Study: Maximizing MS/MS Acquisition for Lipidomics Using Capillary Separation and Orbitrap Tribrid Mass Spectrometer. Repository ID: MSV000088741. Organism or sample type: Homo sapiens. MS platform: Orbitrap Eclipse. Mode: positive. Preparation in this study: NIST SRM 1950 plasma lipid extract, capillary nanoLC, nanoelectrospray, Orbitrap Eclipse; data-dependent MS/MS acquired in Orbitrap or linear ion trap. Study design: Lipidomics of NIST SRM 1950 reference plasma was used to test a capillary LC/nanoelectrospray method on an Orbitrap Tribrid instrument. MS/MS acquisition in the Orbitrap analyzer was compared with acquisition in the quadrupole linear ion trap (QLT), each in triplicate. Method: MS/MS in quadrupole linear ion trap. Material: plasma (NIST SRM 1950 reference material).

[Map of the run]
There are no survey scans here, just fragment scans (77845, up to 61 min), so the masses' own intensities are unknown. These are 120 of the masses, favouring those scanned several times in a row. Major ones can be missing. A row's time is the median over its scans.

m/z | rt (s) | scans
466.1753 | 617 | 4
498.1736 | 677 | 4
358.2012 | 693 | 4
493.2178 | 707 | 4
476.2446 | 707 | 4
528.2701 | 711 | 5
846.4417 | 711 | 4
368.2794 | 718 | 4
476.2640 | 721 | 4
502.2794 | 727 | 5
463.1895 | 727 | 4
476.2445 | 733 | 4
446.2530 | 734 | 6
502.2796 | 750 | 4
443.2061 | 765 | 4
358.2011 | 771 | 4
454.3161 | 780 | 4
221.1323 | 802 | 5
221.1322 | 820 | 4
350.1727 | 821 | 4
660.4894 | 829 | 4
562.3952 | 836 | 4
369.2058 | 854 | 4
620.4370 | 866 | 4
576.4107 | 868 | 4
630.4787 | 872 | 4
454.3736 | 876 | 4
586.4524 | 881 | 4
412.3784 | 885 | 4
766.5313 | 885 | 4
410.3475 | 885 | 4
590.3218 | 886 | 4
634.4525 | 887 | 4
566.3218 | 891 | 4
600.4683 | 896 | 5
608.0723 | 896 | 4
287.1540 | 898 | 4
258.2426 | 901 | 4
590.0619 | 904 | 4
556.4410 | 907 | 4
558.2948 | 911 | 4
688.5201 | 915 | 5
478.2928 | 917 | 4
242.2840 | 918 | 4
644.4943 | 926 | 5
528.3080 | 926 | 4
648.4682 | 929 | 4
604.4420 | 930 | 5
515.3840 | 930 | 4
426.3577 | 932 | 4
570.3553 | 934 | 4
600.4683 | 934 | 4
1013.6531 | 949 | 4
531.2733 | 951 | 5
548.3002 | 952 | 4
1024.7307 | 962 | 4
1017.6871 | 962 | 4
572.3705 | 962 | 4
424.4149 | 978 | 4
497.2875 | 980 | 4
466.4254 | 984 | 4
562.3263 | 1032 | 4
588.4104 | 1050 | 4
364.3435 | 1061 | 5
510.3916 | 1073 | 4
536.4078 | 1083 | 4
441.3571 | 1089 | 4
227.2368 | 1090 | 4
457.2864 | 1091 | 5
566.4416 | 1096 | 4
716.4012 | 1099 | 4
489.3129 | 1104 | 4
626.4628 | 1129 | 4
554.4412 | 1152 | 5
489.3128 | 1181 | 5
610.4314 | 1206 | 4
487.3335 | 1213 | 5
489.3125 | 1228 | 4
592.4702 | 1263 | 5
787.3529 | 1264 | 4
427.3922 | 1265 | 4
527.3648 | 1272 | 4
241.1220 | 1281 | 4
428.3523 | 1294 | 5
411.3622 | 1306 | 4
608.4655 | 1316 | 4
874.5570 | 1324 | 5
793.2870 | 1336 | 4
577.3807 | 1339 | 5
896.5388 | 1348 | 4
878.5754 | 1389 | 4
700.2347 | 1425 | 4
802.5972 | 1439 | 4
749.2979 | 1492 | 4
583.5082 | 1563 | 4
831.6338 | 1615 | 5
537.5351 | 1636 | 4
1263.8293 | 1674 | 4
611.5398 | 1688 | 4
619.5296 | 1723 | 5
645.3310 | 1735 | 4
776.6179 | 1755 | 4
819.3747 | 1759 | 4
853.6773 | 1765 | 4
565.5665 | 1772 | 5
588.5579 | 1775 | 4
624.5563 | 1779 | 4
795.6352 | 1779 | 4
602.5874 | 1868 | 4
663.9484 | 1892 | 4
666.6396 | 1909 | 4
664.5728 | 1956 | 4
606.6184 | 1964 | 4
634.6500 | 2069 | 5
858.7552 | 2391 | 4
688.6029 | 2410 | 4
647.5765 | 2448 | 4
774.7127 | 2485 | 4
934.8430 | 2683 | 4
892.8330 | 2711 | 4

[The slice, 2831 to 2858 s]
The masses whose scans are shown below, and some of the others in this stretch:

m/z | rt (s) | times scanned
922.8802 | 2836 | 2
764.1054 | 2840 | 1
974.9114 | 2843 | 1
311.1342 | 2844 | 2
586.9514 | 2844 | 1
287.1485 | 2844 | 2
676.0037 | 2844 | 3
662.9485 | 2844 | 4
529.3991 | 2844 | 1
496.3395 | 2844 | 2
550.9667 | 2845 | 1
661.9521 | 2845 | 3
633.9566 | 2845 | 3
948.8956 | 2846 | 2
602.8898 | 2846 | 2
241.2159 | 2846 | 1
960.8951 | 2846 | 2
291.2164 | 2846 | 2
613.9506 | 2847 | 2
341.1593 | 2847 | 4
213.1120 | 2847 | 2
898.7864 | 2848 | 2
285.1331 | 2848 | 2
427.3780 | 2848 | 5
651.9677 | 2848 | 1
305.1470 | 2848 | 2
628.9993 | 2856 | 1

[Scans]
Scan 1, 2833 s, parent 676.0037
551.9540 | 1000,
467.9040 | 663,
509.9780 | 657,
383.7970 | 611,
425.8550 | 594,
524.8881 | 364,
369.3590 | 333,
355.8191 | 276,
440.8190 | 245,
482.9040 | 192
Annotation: Reads as inorganic or metal-containing ion. Confidence 0.65.

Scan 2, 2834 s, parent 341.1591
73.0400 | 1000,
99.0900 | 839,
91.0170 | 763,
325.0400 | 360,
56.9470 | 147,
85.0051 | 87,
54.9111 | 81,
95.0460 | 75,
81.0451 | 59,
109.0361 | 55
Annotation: No confident formula. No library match.

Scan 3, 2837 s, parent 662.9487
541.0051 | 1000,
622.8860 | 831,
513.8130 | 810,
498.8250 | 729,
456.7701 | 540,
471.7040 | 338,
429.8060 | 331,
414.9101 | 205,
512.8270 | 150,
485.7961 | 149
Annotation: Reads as inorganic or metal-containing ion. Confidence 0.65.

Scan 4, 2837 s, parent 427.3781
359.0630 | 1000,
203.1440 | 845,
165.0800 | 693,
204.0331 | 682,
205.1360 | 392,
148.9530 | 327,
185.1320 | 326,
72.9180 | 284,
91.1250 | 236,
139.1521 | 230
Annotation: Ion formula C26H51O4+; adduct and structure open. A better scan would help confirm this. Much of the strong signal is not assigned to this ion.

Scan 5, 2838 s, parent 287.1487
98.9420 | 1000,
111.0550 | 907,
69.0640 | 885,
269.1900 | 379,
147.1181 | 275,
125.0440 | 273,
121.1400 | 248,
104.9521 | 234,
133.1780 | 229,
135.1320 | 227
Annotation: No confident formula. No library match.

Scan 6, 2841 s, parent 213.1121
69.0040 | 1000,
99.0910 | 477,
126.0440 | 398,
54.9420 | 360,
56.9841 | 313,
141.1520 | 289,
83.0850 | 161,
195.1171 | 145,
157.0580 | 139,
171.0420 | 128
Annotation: Best ion formula, uncertain: C11H17O4+. A better scan would help confirm this. Much of the strong signal is not assigned to this ion.

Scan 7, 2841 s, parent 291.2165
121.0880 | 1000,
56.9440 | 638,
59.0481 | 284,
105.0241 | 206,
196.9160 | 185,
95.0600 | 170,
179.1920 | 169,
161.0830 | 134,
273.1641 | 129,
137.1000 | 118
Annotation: No confident formula. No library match.

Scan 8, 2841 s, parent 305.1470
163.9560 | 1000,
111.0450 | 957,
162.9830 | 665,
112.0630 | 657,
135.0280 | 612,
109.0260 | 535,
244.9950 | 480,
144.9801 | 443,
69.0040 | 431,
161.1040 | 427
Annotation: Best ion formula, uncertain: C14H22N2NaO4+. This ion alone may not settle the call. Much of the strong signal is not assigned to this ion.

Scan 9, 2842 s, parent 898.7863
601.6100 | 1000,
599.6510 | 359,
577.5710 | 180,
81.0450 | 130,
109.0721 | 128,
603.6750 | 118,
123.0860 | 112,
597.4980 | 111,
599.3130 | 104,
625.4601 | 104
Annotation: Best ion formula, uncertain: C57H104NO6+.

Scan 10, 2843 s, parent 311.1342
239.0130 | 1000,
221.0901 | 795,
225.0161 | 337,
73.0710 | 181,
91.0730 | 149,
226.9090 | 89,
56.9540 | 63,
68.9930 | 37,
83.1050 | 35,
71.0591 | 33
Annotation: Reads as siloxane background ion. A better scan would help confirm this. Confidence 0.93.

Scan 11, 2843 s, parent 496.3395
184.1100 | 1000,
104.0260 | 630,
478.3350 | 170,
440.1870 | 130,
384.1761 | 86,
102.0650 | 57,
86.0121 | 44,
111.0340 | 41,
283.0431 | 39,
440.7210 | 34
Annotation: Best ion formula, uncertain: C24H51NO7P+. Confidence 0.66.
Peaks:
- 184.1100: C6H19NO3P+

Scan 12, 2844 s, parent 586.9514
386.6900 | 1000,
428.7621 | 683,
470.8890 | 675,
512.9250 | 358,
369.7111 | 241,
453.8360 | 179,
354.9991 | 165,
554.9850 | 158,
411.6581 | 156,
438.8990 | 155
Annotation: Reads as inorganic or metal-containing ion. Confidence 0.65.

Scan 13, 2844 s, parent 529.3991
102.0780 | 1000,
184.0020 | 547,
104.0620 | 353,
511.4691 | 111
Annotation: Ranked ion formulas (unconfirmed): C32H53N2O4+, score 0.17. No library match.

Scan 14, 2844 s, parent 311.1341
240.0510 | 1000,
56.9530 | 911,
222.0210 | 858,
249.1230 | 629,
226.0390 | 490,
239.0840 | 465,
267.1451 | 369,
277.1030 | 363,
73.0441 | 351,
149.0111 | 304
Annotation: Reads as siloxane background ion. A better scan would help confirm this. Confidence 0.93.

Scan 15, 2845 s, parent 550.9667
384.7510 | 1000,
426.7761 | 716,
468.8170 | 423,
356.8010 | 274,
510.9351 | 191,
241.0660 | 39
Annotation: Reads as inorganic or metal-containing ion. Confidence 0.65.

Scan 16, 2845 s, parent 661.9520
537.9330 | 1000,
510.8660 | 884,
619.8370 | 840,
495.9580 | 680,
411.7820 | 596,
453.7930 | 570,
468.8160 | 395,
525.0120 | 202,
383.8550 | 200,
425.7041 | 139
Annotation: Reads as inorganic or metal-containing ion. Confidence 0.65.

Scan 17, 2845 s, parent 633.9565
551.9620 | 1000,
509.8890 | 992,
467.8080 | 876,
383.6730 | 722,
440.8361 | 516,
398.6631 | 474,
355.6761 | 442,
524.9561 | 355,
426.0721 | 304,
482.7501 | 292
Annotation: Reads as inorganic or metal-containing ion. Confidence 0.65.

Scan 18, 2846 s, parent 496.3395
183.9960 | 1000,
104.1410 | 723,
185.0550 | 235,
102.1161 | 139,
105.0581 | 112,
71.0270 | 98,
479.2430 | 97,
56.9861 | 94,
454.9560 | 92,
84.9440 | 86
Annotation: Ion formula C24H51NO7P+; adduct and structure open. A better scan would help confirm this.

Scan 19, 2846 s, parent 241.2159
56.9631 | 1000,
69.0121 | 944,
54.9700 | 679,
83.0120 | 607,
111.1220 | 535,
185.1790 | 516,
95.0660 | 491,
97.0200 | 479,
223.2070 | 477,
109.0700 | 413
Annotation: No confident formula. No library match.

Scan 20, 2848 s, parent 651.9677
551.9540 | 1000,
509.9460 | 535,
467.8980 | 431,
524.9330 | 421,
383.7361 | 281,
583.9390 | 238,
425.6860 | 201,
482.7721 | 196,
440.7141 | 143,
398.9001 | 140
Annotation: Reads as inorganic or metal-containing ion. Confidence 0.65.

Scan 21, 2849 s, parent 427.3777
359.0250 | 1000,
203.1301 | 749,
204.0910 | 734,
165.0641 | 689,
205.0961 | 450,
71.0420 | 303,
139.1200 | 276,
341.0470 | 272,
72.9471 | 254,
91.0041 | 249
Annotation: Ion formula C26H51O4+; adduct and structure open. A better scan would help confirm this. Much of the strong signal is not assigned to this ion.

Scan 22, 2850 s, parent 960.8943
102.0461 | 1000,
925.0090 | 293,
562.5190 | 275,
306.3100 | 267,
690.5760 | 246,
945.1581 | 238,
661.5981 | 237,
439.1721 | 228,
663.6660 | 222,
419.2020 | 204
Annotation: Best ion formula, uncertain: C61H118NO6+. Much of the strong signal is not assigned to this ion.

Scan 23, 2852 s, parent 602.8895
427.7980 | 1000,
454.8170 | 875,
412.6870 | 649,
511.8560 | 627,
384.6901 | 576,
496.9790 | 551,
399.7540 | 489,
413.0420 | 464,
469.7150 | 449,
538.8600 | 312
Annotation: Reads as inorganic or metal-containing ion. Confidence 0.65.

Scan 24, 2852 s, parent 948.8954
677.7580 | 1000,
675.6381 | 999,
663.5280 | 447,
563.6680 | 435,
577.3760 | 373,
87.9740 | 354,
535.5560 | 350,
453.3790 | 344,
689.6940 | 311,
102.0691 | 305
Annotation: Best ion formula, uncertain: C60H118NO6+. Much of the strong signal is not assigned to this ion.

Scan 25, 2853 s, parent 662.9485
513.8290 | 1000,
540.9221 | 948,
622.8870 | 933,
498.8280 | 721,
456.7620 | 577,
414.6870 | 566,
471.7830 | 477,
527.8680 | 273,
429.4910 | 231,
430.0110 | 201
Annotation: Reads as inorganic or metal-containing ion. Confidence 0.65.

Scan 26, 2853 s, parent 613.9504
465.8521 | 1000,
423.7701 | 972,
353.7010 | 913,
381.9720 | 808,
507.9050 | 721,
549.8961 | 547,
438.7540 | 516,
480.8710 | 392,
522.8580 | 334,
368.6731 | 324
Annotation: Reads as inorganic or metal-containing ion. Confidence 0.65.

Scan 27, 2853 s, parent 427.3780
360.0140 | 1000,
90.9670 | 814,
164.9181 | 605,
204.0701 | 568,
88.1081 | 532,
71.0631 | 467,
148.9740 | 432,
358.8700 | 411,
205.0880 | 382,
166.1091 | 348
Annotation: Ion formula C26H51O4+; adduct and structure open. A better scan would help confirm this. Much of the strong signal is not assigned to this ion.

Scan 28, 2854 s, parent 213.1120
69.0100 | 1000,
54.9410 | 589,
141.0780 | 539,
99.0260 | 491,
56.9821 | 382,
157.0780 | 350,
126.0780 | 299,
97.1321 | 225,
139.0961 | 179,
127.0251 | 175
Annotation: Best ion formula, uncertain: C11H17O4+. A better scan would help confirm this. Much of the strong signal is not assigned to this ion.

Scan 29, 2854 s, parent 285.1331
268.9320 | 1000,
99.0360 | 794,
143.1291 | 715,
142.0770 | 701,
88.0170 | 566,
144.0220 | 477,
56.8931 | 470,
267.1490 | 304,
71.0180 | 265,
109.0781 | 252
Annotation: No confident formula. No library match.

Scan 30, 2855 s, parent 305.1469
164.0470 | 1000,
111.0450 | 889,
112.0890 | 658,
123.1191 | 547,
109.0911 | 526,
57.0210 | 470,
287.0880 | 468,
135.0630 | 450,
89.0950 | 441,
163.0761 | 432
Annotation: Best ion formula, uncertain: C14H22N2NaO4+. This ion alone may not settle the call.

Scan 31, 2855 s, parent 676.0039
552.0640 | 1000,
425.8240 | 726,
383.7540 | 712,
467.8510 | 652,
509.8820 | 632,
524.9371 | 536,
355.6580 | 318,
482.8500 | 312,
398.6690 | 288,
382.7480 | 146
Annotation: Reads as inorganic or metal-containing ion. Confidence 0.65.

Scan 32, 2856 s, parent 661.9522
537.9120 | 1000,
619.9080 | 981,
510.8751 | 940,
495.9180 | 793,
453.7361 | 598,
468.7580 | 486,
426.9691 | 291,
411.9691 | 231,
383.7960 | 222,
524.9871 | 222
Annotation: Reads as inorganic or metal-containing ion. Confidence 0.65.

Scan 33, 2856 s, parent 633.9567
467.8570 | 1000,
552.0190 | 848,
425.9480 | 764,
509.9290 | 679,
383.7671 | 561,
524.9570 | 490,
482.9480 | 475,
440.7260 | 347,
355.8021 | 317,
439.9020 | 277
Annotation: Reads as inorganic or metal-containing ion. Confidence 0.65.

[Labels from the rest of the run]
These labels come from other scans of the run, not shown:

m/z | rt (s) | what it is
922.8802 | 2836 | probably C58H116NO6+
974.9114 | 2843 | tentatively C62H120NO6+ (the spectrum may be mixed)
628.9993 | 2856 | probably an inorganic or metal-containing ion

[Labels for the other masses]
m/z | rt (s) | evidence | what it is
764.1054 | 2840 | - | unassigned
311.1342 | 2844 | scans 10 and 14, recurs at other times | probably a siloxane background ion (perhaps background, or a peak's tail)
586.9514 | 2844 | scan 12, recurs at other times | probably an inorganic or metal-containing ion (perhaps background, or a peak's tail)
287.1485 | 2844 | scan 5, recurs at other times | unassigned (perhaps background, or a peak's tail)
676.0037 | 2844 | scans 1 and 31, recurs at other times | probably an inorganic or metal-containing ion (perhaps background, or a peak's tail)
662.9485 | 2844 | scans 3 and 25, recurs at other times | probably an inorganic or metal-containing ion (perhaps background, or a peak's tail)
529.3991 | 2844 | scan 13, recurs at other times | unassigned (perhaps background, or a peak's tail)
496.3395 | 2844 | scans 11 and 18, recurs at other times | tentatively C24H51NO7P+ (perhaps background, or a peak's tail)
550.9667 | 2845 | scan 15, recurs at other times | probably an inorganic or metal-containing ion (perhaps background, or a peak's tail)
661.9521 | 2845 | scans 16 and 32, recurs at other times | probably an inorganic or metal-containing ion (perhaps background, or a peak's tail)
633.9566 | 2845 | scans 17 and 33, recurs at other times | probably an inorganic or metal-containing ion (perhaps background, or a peak's tail)
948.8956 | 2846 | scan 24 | tentatively C60H118NO6+ (the spectrum may be mixed)
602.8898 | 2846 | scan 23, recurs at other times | probably an inorganic or metal-containing ion (perhaps background, or a peak's tail)
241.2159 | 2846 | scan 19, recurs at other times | unassigned (perhaps background, or a peak's tail)
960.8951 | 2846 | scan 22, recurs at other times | tentatively C61H118NO6+ (the spectrum may be mixed) (perhaps background, or a peak's tail)
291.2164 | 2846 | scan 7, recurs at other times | unassigned (perhaps background, or a peak's tail)
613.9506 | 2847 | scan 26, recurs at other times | probably an inorganic or metal-containing ion (perhaps background, or a peak's tail)
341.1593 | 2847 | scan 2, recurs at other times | unassigned (perhaps background, or a peak's tail)
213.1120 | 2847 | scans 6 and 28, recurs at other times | tentatively C11H17O4+ (the spectrum may be mixed) (perhaps background, or a peak's tail)
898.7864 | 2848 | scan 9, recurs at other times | tentatively C57H104NO6+ (perhaps background, or a peak's tail)
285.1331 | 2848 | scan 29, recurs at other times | unassigned (perhaps background, or a peak's tail)
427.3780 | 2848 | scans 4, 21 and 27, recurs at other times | probably C26H51O4+ (the spectrum may be mixed) (perhaps background, or a peak's tail)
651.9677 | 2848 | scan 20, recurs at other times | probably an inorganic or metal-containing ion (perhaps background, or a peak's tail)
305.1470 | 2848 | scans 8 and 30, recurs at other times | tentatively C14H22N2NaO4+ (the spectrum may be mixed) (perhaps background, or a peak's tail)